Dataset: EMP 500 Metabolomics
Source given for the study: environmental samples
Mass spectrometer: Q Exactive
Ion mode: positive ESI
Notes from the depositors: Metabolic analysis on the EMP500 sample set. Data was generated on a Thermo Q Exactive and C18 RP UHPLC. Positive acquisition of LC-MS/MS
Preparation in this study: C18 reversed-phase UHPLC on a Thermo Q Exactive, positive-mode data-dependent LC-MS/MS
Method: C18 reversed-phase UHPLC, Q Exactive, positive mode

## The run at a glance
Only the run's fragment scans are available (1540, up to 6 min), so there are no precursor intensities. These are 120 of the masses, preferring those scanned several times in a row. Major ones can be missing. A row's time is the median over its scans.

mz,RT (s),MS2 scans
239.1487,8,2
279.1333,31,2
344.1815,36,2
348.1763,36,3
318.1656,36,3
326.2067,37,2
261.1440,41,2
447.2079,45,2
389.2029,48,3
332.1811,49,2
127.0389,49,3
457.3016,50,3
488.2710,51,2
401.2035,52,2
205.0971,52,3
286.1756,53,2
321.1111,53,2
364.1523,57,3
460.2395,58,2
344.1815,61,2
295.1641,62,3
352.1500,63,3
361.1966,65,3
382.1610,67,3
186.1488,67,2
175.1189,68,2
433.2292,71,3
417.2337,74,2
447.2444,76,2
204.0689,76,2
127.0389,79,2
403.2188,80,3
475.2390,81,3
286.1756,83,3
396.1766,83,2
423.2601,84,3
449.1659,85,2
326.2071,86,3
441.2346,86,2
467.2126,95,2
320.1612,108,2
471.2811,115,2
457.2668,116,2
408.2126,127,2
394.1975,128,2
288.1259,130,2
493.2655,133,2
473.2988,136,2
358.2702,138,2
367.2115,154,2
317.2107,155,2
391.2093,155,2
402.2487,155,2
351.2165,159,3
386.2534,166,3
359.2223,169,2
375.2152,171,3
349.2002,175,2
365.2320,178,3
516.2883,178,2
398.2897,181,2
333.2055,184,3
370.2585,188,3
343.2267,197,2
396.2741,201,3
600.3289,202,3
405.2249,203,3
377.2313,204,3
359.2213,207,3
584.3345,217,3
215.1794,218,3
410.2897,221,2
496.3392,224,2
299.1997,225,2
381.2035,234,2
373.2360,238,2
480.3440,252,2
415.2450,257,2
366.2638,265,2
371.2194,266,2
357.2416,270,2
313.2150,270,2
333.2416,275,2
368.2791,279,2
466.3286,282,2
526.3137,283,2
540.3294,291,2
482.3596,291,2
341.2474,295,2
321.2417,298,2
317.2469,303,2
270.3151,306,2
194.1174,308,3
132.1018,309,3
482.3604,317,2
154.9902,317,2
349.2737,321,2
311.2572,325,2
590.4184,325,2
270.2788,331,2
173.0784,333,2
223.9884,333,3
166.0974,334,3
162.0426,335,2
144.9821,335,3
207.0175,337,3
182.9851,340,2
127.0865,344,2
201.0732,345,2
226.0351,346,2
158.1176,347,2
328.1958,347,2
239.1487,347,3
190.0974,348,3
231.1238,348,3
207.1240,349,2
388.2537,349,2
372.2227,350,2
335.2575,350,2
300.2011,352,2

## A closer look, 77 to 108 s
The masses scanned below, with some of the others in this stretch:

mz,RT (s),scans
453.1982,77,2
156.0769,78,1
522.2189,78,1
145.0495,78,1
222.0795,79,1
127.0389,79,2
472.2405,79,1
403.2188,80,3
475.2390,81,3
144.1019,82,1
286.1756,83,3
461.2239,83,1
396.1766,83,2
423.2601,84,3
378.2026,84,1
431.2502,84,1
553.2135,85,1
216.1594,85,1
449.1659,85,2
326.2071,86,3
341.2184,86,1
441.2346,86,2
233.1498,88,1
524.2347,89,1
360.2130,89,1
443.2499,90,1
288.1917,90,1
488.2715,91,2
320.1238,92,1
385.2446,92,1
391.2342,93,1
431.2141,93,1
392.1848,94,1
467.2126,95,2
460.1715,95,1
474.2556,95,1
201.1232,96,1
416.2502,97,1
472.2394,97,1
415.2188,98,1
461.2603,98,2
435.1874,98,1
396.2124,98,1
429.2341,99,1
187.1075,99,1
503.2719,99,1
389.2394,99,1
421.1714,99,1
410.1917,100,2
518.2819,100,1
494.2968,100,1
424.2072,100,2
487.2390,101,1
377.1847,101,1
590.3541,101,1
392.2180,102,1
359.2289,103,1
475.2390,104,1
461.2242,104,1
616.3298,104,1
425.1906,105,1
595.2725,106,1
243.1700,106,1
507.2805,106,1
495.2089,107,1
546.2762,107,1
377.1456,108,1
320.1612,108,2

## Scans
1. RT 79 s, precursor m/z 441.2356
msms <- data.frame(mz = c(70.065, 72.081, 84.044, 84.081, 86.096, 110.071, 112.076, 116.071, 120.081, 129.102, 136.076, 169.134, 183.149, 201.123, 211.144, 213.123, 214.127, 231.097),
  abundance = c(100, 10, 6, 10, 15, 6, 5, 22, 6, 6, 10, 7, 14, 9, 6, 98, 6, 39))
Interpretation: C20H33N4O7+; most likely C20H32N4O7 as [M+H]+. No structure assigned.
Peaks:
  70.065 C4H8N+
  72.081 C4H10N+
  84.044 C4H6NO+
  84.081 C5H10N+
  86.096 C5H12N+
  110.071 C5H8N3+
  112.076 C6H10NO+
  116.071 C5H10NO2+
  120.081 C8H10N+
  129.102 C6H13N2O+
  136.076 C8H10NO+
  169.134 C9H17N2O+
  183.149 C10H19N2O+
  201.123 C9H17N2O3+
  211.144 C11H19N2O2+
  213.123 C10H17N2O3+
  231.097 C9H15N2O5+

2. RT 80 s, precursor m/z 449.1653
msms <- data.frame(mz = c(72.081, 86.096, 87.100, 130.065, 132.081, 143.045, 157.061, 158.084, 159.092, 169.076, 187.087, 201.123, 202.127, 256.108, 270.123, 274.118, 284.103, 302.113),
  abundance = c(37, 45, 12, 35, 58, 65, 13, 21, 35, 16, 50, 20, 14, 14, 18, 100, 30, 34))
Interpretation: [M+H]+ of C20H24N4O8; a weak lead is NC(CC(=O)O)C(=O)NC(Cc1c[nH]c2ccccc12)C(=O)NC(CCC(=O)O)C(=O)O or something close to it. Class: Polypeptides.
Peaks:
  72.081 C4H10N+
  86.096 C5H12N+
  130.065 C9H8N+
  132.081 C9H10N+
  143.045 C5H7N2O3+
  157.061 C6H9N2O3+
  158.084 C10H10N2+•
  159.092 C10H11N2+
  169.076 C11H9N2+
  187.087 C11H11N2O+
  201.123 C9H17N2O3+
  256.108 C14H14N3O2+
  270.123 C15H16N3O2+
  274.118 C14H16N3O3+
  284.103 C15H14N3O3+
  302.113 C15H16N3O4+

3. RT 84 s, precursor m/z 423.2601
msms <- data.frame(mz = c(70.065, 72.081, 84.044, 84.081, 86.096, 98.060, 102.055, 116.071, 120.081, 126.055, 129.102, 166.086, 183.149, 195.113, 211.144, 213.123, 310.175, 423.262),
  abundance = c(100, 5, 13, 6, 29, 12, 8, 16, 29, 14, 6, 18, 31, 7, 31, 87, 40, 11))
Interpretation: C21H35N4O5+; most likely C21H34N4O5 as [M+H]+. No structure assigned. Class: Polypeptides.
Peaks:
  70.065 C4H8N+
  72.081 C4H10N+
  84.044 C4H6NO+
  84.081 C5H10N+
  86.096 C5H12N+
  98.060 C5H8NO+
  102.055 C4H8NO2+
  116.071 C5H10NO2+
  120.081 C8H10N+
  126.055 C6H8NO2+
  129.102 C6H13N2O+
  166.086 C9H12NO2+
  183.149 C10H19N2O+
  195.113 C10H15N2O2+
  211.144 C11H19N2O2+
  213.123 C10H17N2O3+
  310.175 C15H24N3O4+
  423.262 C21H35N4O5+ (precursor)
Structure candidates for C21H34N4O5 [M+H]+, most likely first:
  CC(C)CC(N)C(=O)N1CCCC1C(=O)N1CCCC1C(=O)N1CCCC1C(=O)O (in silico) (0.12)
  CCC(C)C(N)C(=O)N1CCCC1C(=O)N1CCCC1C(=O)N1CCCC1C(=O)O (in silico) (0.09)
  none of these (0.79)

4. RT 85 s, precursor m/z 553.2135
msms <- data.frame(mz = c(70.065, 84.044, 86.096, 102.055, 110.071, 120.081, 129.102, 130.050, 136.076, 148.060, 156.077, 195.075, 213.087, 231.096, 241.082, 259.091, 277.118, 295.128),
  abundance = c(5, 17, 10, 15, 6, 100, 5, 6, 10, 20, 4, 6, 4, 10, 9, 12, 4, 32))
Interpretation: Ion formula probably C24H33N4O11+.
Peaks:
  70.065 C4H8N+
  84.044 C4H6NO+
  86.096 C5H12N+
  102.055 C4H8NO2+
  110.071 C5H8N3+
  120.081 C8H10N+
  129.102 C6H13N2O+
  130.050 C5H8NO3+
  136.076 C8H10NO+
  148.060 C5H10NO4+
  156.077 C6H10N3O2+
  195.075 C9H11N2O3+
  213.087 C9H13N2O4+
  241.082 C10H13N2O5+
  259.091 C10H15N2O6+
  277.118 C14H17N2O4+
  295.128 C14H19N2O5+
Structure candidates for C24H32N4O11 [M+H]+, most likely first:
  NC(Cc1ccccc1)C(=O)NC(CCC(=O)O)C(=O)NC(CCC(=O)O)C(=O)NC(CCC(=O)O)C(=O)O (in silico) (0.05)
  NC(CCC(=O)O)C(=O)NC(CCC(=O)O)C(=O)NC(Cc1ccccc1)C(=O)NC(CCC(=O)O)C(=O)O (in silico) (0.03)
  NC(CCC(=O)O)C(=O)NC(CCC(=O)O)C(=O)NC(CCC(=O)O)C(=O)NC(Cc1ccccc1)C(=O)O (in silico) (0.03)
  none of these (0.89)

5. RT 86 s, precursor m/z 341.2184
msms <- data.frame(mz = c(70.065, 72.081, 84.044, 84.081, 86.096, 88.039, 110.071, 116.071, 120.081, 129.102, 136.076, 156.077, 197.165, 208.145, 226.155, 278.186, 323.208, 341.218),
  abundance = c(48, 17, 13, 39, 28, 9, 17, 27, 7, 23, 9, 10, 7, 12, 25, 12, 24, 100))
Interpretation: C16H29N4O4+; most likely C16H28N4O4 as [M+H]+. No structure assigned.
Peaks:
  70.065 C4H8N+
  72.081 C4H10N+
  84.044 C4H6NO+
  84.081 C5H10N+
  86.096 C5H12N+
  88.039 C3H6NO2+
  110.071 C5H8N3+
  116.071 C5H10NO2+
  120.081 C8H10N+
  129.102 C6H13N2O+
  136.076 C8H10NO+
  156.077 C6H10N3O2+
  197.165 C11H21N2O+
  208.145 C11H18N3O+
  226.155 C11H20N3O2+
  278.186 C15H24N3O2+ (CH5NO2 lost)
  323.208 C16H27N4O3+ (H2O lost)
  341.218 C16H29N4O4+ (precursor)
Structure candidates for C16H28N4O4 [M+H]+, most likely first:
  Lys-Pro-Pro, NCCCCC(N)C(=O)N1CCCC1C(=O)N1CCCC1C(=O)O (0.39)
  Pro-Lys-Pro, NCCCCC(NC(=O)C1CCCN1)C(=O)N1CCCC1C(=O)O (0.11)
  none of these (0.50)

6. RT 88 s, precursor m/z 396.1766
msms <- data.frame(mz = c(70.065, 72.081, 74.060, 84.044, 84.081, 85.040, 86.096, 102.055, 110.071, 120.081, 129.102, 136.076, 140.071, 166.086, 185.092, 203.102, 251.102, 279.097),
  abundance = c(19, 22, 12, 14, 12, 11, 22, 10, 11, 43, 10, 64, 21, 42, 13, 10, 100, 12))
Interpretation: C18H26N3O7+; most likely C18H25N3O7 as [M+H]+. No structure assigned.
Peaks:
  70.065 C4H8N+
  72.081 C4H10N+
  74.060 C3H8NO+
  84.044 C4H6NO+
  84.081 C5H10N+
  85.040 C3H5N2O+
  86.096 C5H12N+
  102.055 C4H8NO2+
  110.071 C5H8N3+
  120.081 C8H10N+
  129.102 C6H13N2O+
  136.076 C8H10NO+
  140.071 C7H10NO2+
  166.086 C9H12NO2+
  185.092 C8H13N2O3+
  203.102 C8H15N2O4+
  251.102 C12H15N2O4+
  279.097 C13H15N2O5+
Structure candidates for C18H25N3O7 [M+H]+, most likely first:
  Asp-Tyr-Val, CC(C)C(NC(=O)C(Cc1ccc(O)cc1)NC(=O)C(N)CC(=O)O)C(=O)O (0.13)
  none of these (0.87)

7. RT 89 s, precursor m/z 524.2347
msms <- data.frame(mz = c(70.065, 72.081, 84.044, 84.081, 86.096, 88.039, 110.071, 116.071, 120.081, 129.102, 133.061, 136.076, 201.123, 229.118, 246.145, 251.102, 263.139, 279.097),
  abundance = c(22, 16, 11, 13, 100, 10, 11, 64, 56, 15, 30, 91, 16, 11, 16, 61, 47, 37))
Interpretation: [M+H]+ of C23H33N5O9; a weak lead is CC(C)CC(NC(=O)C(N)Cc1ccc(O)cc1)C(=O)NC(CC(=O)O)C(=O)NC(CC(N)=O)C(=O)O or something close to it. Class: Polypeptides.
Peaks:
  70.065 C4H8N+
  72.081 C4H10N+
  84.044 C4H6NO+
  84.081 C5H10N+
  86.096 C5H12N+
  88.039 C3H6NO2+
  110.071 C5H8N3+
  116.071 C5H10NO2+
  120.081 C8H10N+
  129.102 C6H13N2O+
  133.061 C4H9N2O3+
  136.076 C8H10NO+
  201.123 C9H17N2O3+
  229.118 C10H17N2O4+
  246.145 C10H20N3O4+
  251.102 C12H15N2O4+
  263.139 C14H19N2O3+
  279.097 C13H15N2O5+

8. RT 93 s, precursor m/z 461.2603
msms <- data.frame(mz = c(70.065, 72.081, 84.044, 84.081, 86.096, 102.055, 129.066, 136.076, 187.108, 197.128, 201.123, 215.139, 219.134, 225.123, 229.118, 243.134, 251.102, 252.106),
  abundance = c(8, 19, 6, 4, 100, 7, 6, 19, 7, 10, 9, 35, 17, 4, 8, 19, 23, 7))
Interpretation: Composition C20H37N4O8+; not identified further.
Peaks:
  70.065 C4H8N+
  72.081 C4H10N+
  84.044 C4H6NO+
  86.096 C5H12N+
  102.055 C4H8NO2+
  129.066 C5H9N2O2+
  136.076 C8H10NO+
  187.108 C8H15N2O3+
  197.128 C10H17N2O2+
  201.123 C9H17N2O3+
  215.139 C10H19N2O3+
  219.134 C9H19N2O4+
  229.118 C10H17N2O4+
  243.134 C11H19N2O4+
  251.102 C12H15N2O4+

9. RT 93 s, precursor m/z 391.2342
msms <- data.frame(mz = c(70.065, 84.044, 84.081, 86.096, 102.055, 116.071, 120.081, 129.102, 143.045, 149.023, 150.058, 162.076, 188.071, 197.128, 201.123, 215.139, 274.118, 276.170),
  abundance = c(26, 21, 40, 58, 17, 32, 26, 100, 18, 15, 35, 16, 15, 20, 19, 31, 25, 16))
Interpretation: By mass alone: 143.045 C5H7N2O3+, 120.081 C8H10N+, 116.071 C5H10NO2+, 102.055 C4H8NO2+, 86.096 C5H12N+, 84.081 C5H10N+, 84.044 C4H6NO+, 70.065 C4H8N+. No formula scored well. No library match.

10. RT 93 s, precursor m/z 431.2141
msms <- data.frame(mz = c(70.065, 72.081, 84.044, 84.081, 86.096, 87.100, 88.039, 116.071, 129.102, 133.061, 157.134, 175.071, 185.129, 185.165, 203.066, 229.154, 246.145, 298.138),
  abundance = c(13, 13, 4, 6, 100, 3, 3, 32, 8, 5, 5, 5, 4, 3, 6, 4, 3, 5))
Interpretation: C18H31N4O8+; most likely C18H30N4O8 as [M+H]+. No structure assigned.
Peaks:
  70.065 C4H8N+
  72.081 C4H10N+
  84.081 C5H10N+
  86.096 C5H12N+
  116.071 C5H10NO2+
  129.102 C6H13N2O+
  133.061 C4H9N2O3+
  157.134 C8H17N2O+
  175.071 C6H11N2O4+
  185.129 C9H17N2O2+
  203.066 C7H11N2O5+
  229.154 C11H21N2O3+
Structure candidates for C18H30N4O8 [M+H]+, most likely first:
  CC(C)CC(NC(=O)C(CC(=O)O)NC(=O)C(N)CO)C(=O)N1CCCC1C(=O)O (in silico) (0.05)
  CC(C)CC(NC(=O)C(CO)NC(=O)C(N)CC(=O)O)C(=O)N1CCCC1C(=O)O (in silico) (0.04)
  CCC(C)C(NC(=O)C(CO)NC(=O)C(N)CC(=O)O)C(=O)N1CCCC1C(=O)O (in silico) (0.04)
  CCC(C)C(NC(=O)C(CC(=O)O)NC(=O)C(N)CO)C(=O)N1CCCC1C(=O)O (in silico) (0.03)
  none of these (0.84)

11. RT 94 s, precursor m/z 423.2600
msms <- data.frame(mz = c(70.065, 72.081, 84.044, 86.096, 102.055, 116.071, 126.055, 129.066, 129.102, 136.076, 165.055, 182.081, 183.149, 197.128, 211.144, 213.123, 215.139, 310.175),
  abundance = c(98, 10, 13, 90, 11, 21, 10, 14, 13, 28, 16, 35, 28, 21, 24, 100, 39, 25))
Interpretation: C21H35N4O5+; most likely C21H34N4O5 as [M+H]+. No structure assigned.
Peaks:
  70.065 C4H8N+
  72.081 C4H10N+
  84.044 C4H6NO+
  86.096 C5H12N+
  102.055 C4H8NO2+
  116.071 C5H10NO2+
  126.055 C6H8NO2+
  129.066 C5H9N2O2+
  129.102 C6H13N2O+
  136.076 C8H10NO+
  165.055 C9H9O3+
  182.081 C9H12NO3+
  183.149 C10H19N2O+
  197.128 C10H17N2O2+
  211.144 C11H19N2O2+
  213.123 C10H17N2O3+
  215.139 C10H19N2O3+
  310.175 C15H24N3O4+
Structure candidates for C21H34N4O5 [M+H]+, most likely first:
  CC(C)CC(N)C(=O)N1CCCC1C(=O)N1CCCC1C(=O)N1CCCC1C(=O)O (in silico) (0.12)
  CCC(C)C(N)C(=O)N1CCCC1C(=O)N1CCCC1C(=O)N1CCCC1C(=O)O (in silico) (0.09)
  none of these (0.79)

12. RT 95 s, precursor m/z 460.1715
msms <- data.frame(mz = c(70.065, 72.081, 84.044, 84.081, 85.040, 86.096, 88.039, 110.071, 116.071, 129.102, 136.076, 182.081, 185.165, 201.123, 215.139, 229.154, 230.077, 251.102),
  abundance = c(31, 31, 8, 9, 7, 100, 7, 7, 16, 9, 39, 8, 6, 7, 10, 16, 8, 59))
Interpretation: Ion formula probably C17H31N3NaO8S+. This ion alone may not settle the call.
Peaks:
  70.065 C4H8N+
  72.081 C4H10N+
  84.044 C4H6NO+
  84.081 C5H10N+
  85.040 C3H5N2O+
  86.096 C5H12N+
  88.039 C3H6NO2+
  110.071 C5H8N3+
  116.071 C5H10NO2+
  129.102 C6H13N2O+
  136.076 C8H10NO+
  182.081 C9H12NO3+
  185.165 C10H21N2O+
  201.123 C9H17N2O3+
  215.139 C10H19N2O3+
  229.154 C11H21N2O3+
  230.077 C8H12N3O5+
  251.102 C12H15N2O4+

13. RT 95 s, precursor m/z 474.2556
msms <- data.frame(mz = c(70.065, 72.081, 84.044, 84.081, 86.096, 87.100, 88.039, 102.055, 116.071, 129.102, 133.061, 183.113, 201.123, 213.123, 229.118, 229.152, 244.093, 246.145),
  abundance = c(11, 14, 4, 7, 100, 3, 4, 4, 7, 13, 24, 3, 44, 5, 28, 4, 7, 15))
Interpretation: Composition C20H36N5O8+; not identified further.
Peaks:
  70.065 C4H8N+
  72.081 C4H10N+
  84.044 C4H6NO+
  84.081 C5H10N+
  86.096 C5H12N+
  88.039 C3H6NO2+
  116.071 C5H10NO2+
  129.102 C6H13N2O+
  133.061 C4H9N2O3+
  201.123 C9H17N2O3+
  213.123 C10H17N2O3+
  229.118 C10H17N2O4+
  244.093 C9H14N3O5+
  246.145 C10H20N3O4+

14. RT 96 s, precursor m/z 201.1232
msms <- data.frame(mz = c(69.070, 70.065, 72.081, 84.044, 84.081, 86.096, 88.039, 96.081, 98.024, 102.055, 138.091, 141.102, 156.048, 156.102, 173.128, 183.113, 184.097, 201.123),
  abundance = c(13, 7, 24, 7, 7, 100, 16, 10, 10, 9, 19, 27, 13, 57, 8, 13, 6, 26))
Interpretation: Composition C9H17N2O3+; not identified further.
Peaks:
  69.070 C5H9+
  70.065 C4H8N+
  72.081 C4H10N+
  84.044 C4H6NO+
  84.081 C5H10N+
  86.096 C5H12N+
  88.039 C3H6NO2+
  96.081 C6H10N+
  98.024 C4H4NO2+
  102.055 C4H8NO2+ (C5H9NO lost)
  138.091 C8H12NO+ (CH5NO2 lost)
  141.102 C7H13N2O+ (C2H4O2 lost)
  156.102 C8H14NO2+ (CH3NO lost)
  173.128 C8H17N2O2+ (CO lost)
  183.113 C9H15N2O2+ (H2O lost)
  184.097 C9H14NO3+ (NH3 lost)
  201.123 C9H17N2O3+ (precursor)

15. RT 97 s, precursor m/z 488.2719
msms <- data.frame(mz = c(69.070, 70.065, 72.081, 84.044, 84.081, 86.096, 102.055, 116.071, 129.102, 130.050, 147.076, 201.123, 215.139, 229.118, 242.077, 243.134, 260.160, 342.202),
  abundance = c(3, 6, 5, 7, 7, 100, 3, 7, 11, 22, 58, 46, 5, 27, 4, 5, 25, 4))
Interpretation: C21H38N5O8+; most likely C21H37N5O8 as [M+H]+. No structure assigned. Class: Polypeptides.
Peaks:
  70.065 C4H8N+
  72.081 C4H10N+
  84.044 C4H6NO+
  84.081 C5H10N+
  86.096 C5H12N+
  116.071 C5H10NO2+
  129.102 C6H13N2O+
  130.050 C5H8NO3+
  147.076 C5H11N2O3+
  201.123 C9H17N2O3+
  215.139 C10H19N2O3+
  229.118 C10H17N2O4+
  243.134 C11H19N2O4+
  260.160 C11H22N3O4+

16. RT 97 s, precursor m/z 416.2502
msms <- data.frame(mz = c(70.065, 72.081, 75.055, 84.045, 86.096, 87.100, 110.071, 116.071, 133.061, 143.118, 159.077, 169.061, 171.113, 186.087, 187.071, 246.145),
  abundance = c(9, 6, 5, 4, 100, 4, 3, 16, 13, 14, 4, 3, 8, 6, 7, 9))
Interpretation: C18H34N5O6+; most likely C18H33N5O6 as [M+H]+. No structure assigned.
Peaks:
  70.065 C4H8N+
  72.081 C4H10N+
  75.055 C2H7N2O+
  86.096 C5H12N+
  116.071 C5H10NO2+
  133.061 C4H9N2O3+
  143.118 C7H15N2O+
  159.077 C6H11N2O3+
  171.113 C8H15N2O2+
  186.087 C7H12N3O3+
  187.071 C7H11N2O4+
  246.145 C10H20N3O4+

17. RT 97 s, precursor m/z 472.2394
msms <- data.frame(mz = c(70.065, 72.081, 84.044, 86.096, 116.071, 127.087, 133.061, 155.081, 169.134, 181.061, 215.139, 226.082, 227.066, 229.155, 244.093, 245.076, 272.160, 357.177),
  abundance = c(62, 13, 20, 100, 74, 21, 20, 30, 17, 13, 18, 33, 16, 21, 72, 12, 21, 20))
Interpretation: C20H34N5O8+; most likely C20H33N5O8 as [M+H]+. No structure assigned.
Peaks:
  70.065 C4H8N+
  72.081 C4H10N+
  84.044 C4H6NO+
  86.096 C5H12N+
  116.071 C5H10NO2+
  127.087 C6H11N2O+
  133.061 C4H9N2O3+
  155.081 C7H11N2O2+
  169.134 C9H17N2O+
  181.061 C8H9N2O3+
  215.139 C10H19N2O3+
  226.082 C9H12N3O4+
  227.066 C9H11N2O5+
  229.155 C11H21N2O3+
  244.093 C9H14N3O5+
  272.160 C12H22N3O4+
  357.177 C15H25N4O6+
Structure candidates for C20H33N5O8 [M+H]+, most likely first:
  CC(C)CC(NC(=O)C(CCC(N)=O)NC(=O)C(N)CC(=O)O)C(=O)N1CCCC1C(=O)O (in silico) (0.05)
  CCC(C)C(NC(=O)C(CCC(N)=O)NC(=O)C(N)CC(=O)O)C(=O)N1CCCC1C(=O)O (in silico) (0.05)
  CCC(C)C(NC(=O)C(CC(=O)O)NC(=O)C(N)CCC(N)=O)C(=O)N1CCCC1C(=O)O (in silico) (0.03)
  none of these (0.87)

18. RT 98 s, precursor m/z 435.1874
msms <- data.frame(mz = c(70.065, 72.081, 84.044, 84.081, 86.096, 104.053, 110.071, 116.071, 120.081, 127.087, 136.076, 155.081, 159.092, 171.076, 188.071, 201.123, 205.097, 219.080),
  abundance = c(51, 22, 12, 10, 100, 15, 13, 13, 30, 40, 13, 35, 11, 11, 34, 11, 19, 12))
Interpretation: By mass alone: 171.076 C7H11N2O3+, 159.092 C10H11N2+, 155.081 C7H11N2O2+, 136.076 C8H10NO+, 120.081 C8H10N+, 116.071 C5H10NO2+, 110.071 C5H8N3+, 86.096 C5H12N+, 84.081 C5H10N+, 84.044 C4H6NO+, 72.081 C4H10N+, 70.065 C4H8N+. Tentative formulas, best first: C20H27N4O7+ 0.36. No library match.

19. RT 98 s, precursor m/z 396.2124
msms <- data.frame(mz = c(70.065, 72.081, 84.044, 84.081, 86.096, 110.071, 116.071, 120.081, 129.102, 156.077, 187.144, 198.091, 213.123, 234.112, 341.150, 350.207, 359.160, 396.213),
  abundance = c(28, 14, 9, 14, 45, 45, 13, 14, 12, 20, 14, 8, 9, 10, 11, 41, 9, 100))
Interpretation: C19H30N3O6+; most likely C19H29N3O6 as [M+H]+. No structure assigned.
Peaks:
  70.065 C4H8N+
  72.081 C4H10N+
  84.044 C4H6NO+
  84.081 C5H10N+
  86.096 C5H12N+
  110.071 C5H8N3+
  116.071 C5H10NO2+
  120.081 C8H10N+
  129.102 C6H13N2O+
  156.077 C6H10N3O2+
  187.144 C9H19N2O2+
  198.091 C13H12NO+
  213.123 C10H17N2O3+
  234.112 C13H16NO3+
  350.207 C18H28N3O4+ (CH2O2 lost)
  396.213 C19H30N3O6+ (precursor)

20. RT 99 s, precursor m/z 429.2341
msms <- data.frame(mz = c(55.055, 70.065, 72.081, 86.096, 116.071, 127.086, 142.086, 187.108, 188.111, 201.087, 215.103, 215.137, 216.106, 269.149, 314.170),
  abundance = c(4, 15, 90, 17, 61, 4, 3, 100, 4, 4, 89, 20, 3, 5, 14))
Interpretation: C19H33N4O7+; most likely C19H32N4O7 as [M+H]+. No structure assigned.
Peaks:
  70.065 C4H8N+
  72.081 C4H10N+
  86.096 C5H12N+
  116.071 C5H10NO2+
  187.108 C8H15N2O3+
  215.103 C9H15N2O4+
  269.149 C13H21N2O4+
  314.170 C14H24N3O5+

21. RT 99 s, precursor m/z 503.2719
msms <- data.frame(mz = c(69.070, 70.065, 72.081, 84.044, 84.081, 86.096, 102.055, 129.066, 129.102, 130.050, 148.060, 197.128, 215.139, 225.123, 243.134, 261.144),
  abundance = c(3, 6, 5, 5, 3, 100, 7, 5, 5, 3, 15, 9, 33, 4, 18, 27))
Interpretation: Composition C22H39N4O9+; not identified further. Class: Polypeptides.
Peaks:
  70.065 C4H8N+
  72.081 C4H10N+
  84.044 C4H6NO+
  86.096 C5H12N+
  102.055 C4H8NO2+
  129.066 C5H9N2O2+
  129.102 C6H13N2O+
  148.060 C5H10NO4+
  197.128 C10H17N2O2+
  215.139 C10H19N2O3+
  243.134 C11H19N2O4+
  261.144 C11H21N2O5+

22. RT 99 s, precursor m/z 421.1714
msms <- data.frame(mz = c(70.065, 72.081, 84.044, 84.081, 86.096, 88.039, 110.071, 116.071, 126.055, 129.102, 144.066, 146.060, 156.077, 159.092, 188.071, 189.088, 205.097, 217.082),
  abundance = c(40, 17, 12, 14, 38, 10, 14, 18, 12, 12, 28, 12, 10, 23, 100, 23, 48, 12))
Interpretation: [M+H]+ of C19H24N4O7; a weak lead is NC(CCC(=O)O)C(=O)NC(CO)C(=O)NC(Cc1c[nH]c2ccccc12)C(=O)O or something close to it.
Peaks:
  70.065 C4H8N+
  72.081 C4H10N+
  84.044 C4H6NO+
  84.081 C5H10N+
  86.096 C5H12N+
  88.039 C3H6NO2+
  110.071 C5H8N3+
  116.071 C5H10NO2+
  126.055 C6H8NO2+
  129.102 C6H13N2O+
  144.066 C6H10NO3+
  146.060 C9H8NO+
  156.077 C6H10N3O2+
  159.092 C10H11N2+
  188.071 C11H10NO2+
  189.088 C7H13N2O4+
  205.097 C11H13N2O2+
  217.082 C8H13N2O5+

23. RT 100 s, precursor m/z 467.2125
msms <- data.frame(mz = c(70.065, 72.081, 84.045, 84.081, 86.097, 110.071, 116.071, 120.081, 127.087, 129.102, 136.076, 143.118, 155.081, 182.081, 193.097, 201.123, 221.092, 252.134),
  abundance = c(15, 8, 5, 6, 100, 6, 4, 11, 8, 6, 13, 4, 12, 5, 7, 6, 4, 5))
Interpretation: By mass alone: 155.081 C7H11N2O2+, 136.076 C8H10NO+, 120.081 C8H10N+, 86.097 C5H12N+, 84.081 C5H10N+, 72.081 C4H10N+, 70.065 C4H8N+. Tentative formulas, best first: C21H31N4O8+ 0.17. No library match.

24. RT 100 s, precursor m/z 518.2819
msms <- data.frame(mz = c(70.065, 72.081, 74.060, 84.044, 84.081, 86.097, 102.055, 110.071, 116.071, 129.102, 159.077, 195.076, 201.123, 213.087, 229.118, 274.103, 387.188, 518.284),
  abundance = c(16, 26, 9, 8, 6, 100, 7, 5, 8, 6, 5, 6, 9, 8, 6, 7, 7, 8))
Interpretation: By mass alone: 159.077 C6H11N2O3+, 129.102 C6H13N2O+, 116.071 C5H10NO2+, 110.071 C5H8N3+, 102.055 C4H8NO2+, 86.097 C5H12N+, 84.081 C5H10N+, 84.044 C4H6NO+, 74.060 C3H8NO+, 72.081 C4H10N+, 70.065 C4H8N+. Tentative formulas, best first: C22H40N5O9+ 0.28. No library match.

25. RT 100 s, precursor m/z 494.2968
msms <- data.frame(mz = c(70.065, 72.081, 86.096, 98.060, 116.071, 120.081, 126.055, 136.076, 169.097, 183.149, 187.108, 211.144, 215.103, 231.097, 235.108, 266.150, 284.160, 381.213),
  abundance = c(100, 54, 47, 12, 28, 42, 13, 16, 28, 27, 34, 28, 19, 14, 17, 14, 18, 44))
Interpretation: C24H40N5O6+; most likely C24H39N5O6 as [M+H]+. No structure assigned. Class: Polypeptides.
Peaks:
  70.065 C4H8N+
  72.081 C4H10N+
  86.096 C5H12N+
  98.060 C5H8NO+
  116.071 C5H10NO2+
  120.081 C8H10N+
  126.055 C6H8NO2+
  136.076 C8H10NO+
  169.097 C8H13N2O2+
  183.149 C10H19N2O+
  187.108 C8H15N2O3+
  211.144 C11H19N2O2+
  215.103 C9H15N2O4+
  231.097 C9H15N2O5+
  235.108 C12H15N2O3+
  266.150 C13H20N3O3+
  284.160 C13H22N3O4+
  381.213 C18H29N4O5+

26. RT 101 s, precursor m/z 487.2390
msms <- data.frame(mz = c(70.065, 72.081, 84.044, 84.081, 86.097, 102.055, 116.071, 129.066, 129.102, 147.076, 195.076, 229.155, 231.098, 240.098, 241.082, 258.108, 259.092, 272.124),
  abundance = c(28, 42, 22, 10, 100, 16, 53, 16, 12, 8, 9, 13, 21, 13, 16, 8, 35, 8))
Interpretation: C21H35N4O9+; most likely C21H34N4O9 as [M+H]+. No structure assigned.
Peaks:
  70.065 C4H8N+
  72.081 C4H10N+
  84.044 C4H6NO+
  84.081 C5H10N+
  86.097 C5H12N+
  102.055 C4H8NO2+
  116.071 C5H10NO2+
  129.066 C5H9N2O2+
  129.102 C6H13N2O+
  147.076 C5H11N2O3+
  195.076 C9H11N2O3+
  229.155 C11H21N2O3+
  231.098 C9H15N2O5+
  240.098 C10H14N3O4+
  241.082 C10H13N2O5+
  258.108 C10H16N3O5+
  259.092 C10H15N2O6+
  272.124 C11H18N3O5+

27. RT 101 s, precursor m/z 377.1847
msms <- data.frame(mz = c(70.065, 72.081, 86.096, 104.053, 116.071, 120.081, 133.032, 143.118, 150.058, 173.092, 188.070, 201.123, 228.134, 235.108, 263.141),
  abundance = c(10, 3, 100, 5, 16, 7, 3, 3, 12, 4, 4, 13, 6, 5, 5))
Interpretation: By mass alone: 120.081 C8H10N+, 116.071 C5H10NO2+, 86.096 C5H12N+, 70.065 C4H8N+. Tentative formulas, best first: C15H29N4O5S+ 0.12. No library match.

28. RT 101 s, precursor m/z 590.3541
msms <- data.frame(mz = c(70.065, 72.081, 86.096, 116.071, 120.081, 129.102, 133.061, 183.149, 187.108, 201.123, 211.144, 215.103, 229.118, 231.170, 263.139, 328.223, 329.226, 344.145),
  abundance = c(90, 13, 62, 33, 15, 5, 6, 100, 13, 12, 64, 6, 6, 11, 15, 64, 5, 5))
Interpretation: C30H48N5O7+; most likely C30H47N5O7 as [M+H]+. No structure assigned.
Peaks:
  70.065 C4H8N+
  72.081 C4H10N+
  86.096 C5H12N+
  116.071 C5H10NO2+
  120.081 C8H10N+
  129.102 C6H13N2O+
  133.061 C4H9N2O3+
  183.149 C10H19N2O+
  187.108 C8H15N2O3+
  201.123 C9H17N2O3+
  211.144 C11H19N2O2+
  215.103 C9H15N2O4+
  229.118 C10H17N2O4+
  231.170 C11H23N2O3+
  263.139 C14H19N2O3+
  328.223 C16H30N3O4+
  344.145 C14H22N3O7+

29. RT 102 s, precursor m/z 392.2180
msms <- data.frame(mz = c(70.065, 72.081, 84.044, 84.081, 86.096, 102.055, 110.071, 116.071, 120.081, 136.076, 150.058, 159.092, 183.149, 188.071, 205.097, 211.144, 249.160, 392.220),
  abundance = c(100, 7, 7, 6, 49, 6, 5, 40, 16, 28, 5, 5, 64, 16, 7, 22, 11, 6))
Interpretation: [M+H]+ of C20H29N3O5; a weak lead is Ile-Tyr-Pro, CCC(C)C(N)C(=O)NC(Cc1ccc(O)cc1)C(=O)N1CCCC1C(=O)O or something close to it. Class: Carboxylic acids and derivatives.
Peaks:
  70.065 C4H8N+
  72.081 C4H10N+
  84.044 C4H6NO+
  84.081 C5H10N+
  86.096 C5H12N+
  102.055 C4H8NO2+
  110.071 C5H8N3+
  116.071 C5H10NO2+
  120.081 C8H10N+
  136.076 C8H10NO+
  159.092 C10H11N2+
  183.149 C10H19N2O+
  188.071 C11H10NO2+
  205.097 C11H13N2O2+
  211.144 C11H19N2O2+
  249.160 C14H21N2O2+
  392.220 C20H30N3O5+ (precursor)
Structure candidates for C20H29N3O5 [M+H]+, most likely first:
  Ile-Tyr-Pro, CCC(C)C(N)C(=O)NC(Cc1ccc(O)cc1)C(=O)N1CCCC1C(=O)O (0.11)
  Leu-Tyr-Pro, CC(C)CC(N)C(=O)NC(Cc1ccc(O)cc1)C(=O)N1CCCC1C(=O)O (0.09)
  none of these (0.80)

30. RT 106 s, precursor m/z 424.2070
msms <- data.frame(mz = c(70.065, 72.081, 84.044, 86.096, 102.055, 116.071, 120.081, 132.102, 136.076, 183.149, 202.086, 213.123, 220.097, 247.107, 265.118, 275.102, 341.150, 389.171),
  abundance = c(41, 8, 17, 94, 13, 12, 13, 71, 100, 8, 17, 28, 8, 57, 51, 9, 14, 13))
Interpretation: [M+H]+ of C20H29N3O7; a weak lead is Glu-Leu-Tyr, CC(C)CC(NC(=O)C(N)CCC(=O)O)C(=O)NC(Cc1ccc(O)cc1)C(=O)O or something close to it.
Peaks:
  70.065 C4H8N+
  72.081 C4H10N+
  84.044 C4H6NO+
  86.096 C5H12N+
  102.055 C4H8NO2+
  116.071 C5H10NO2+
  120.081 C8H10N+
  132.102 C6H14NO2+
  136.076 C8H10NO+
  183.149 C10H19N2O+
  202.086 C12H12NO2+
  213.123 C10H17N2O3+
  220.097 C12H14NO3+
  247.107 C13H15N2O3+
  265.118 C13H17N2O4+
  275.102 C14H15N2O4+
  341.150 C19H21N2O4+
  389.171 C20H25N2O6+ (H2O + NH3 lost)

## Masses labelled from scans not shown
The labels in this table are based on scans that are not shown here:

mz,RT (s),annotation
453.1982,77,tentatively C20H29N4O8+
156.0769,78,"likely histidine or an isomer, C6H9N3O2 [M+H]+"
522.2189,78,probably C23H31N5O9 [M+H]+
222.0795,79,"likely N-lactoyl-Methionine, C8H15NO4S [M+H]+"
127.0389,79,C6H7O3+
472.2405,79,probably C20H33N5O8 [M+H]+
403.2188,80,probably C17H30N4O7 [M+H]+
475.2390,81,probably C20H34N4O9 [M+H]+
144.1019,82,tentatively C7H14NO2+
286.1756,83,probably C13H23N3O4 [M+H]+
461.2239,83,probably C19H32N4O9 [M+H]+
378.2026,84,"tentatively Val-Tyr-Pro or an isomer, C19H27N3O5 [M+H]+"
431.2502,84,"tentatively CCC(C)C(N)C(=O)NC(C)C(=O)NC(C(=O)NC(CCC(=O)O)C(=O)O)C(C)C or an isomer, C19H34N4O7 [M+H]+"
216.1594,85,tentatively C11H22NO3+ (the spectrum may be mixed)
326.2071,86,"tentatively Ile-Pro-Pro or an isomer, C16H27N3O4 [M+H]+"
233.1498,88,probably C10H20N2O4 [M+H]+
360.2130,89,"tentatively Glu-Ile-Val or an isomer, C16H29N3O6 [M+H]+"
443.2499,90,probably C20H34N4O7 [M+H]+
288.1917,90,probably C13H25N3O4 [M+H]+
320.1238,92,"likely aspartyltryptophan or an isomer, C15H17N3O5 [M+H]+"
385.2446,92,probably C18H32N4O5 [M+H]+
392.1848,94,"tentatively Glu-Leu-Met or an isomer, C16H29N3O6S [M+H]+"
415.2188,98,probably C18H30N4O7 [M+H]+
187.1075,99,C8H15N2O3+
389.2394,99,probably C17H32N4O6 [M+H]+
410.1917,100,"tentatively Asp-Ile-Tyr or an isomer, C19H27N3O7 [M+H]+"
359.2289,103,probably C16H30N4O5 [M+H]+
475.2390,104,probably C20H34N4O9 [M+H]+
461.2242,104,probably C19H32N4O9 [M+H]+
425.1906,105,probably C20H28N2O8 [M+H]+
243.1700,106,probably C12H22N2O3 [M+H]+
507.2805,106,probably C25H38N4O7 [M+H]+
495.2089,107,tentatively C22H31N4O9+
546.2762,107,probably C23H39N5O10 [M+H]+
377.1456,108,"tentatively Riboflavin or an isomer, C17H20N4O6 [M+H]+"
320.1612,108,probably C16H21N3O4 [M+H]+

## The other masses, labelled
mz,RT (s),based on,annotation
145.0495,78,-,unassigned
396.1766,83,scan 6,probably C18H25N3O7 [M+H]+
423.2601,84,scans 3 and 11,probably C21H34N4O5 [M+H]+
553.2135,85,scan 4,tentatively C24H33N4O11+
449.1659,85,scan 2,"tentatively NC(CC(=O)O)C(=O)NC(Cc1c[nH]c2ccccc12)C(=O)NC(CCC(=O)O)C(=O)O or an isomer, C20H24N4O8 [M+H]+"
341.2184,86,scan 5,probably C16H28N4O4 [M+H]+
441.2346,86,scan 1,probably C20H32N4O7 [M+H]+
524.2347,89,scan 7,"tentatively CC(C)CC(NC(=O)C(N)Cc1ccc(O)cc1)C(=O)NC(CC(=O)O)C(=O)NC(CC(N)=O)C(=O)O or an isomer, C23H33N5O9 [M+H]+"
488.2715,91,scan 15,probably C21H37N5O8 [M+H]+
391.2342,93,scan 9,unassigned
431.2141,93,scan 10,probably C18H30N4O8 [M+H]+
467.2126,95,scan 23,unassigned
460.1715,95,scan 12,tentatively C17H31N3NaO8S+
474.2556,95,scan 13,C20H36N5O8+
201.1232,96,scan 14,C9H17N2O3+
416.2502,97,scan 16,probably C18H33N5O6 [M+H]+
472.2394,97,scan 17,probably C20H33N5O8 [M+H]+
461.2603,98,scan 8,C20H37N4O8+
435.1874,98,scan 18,unassigned
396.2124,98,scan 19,probably C19H29N3O6 [M+H]+
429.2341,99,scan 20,probably C19H32N4O7 [M+H]+
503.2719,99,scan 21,C22H39N4O9+
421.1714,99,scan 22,"tentatively NC(CCC(=O)O)C(=O)NC(CO)C(=O)NC(Cc1c[nH]c2ccccc12)C(=O)O or an isomer, C19H24N4O7 [M+H]+"
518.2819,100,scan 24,unassigned
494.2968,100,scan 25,probably C24H39N5O6 [M+H]+
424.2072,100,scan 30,"tentatively Glu-Leu-Tyr or an isomer, C20H29N3O7 [M+H]+"
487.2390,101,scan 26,probably C21H34N4O9 [M+H]+
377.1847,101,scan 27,unassigned
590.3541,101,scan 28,probably C30H47N5O7 [M+H]+
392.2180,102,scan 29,"tentatively Ile-Tyr-Pro or an isomer, C20H29N3O5 [M+H]+"
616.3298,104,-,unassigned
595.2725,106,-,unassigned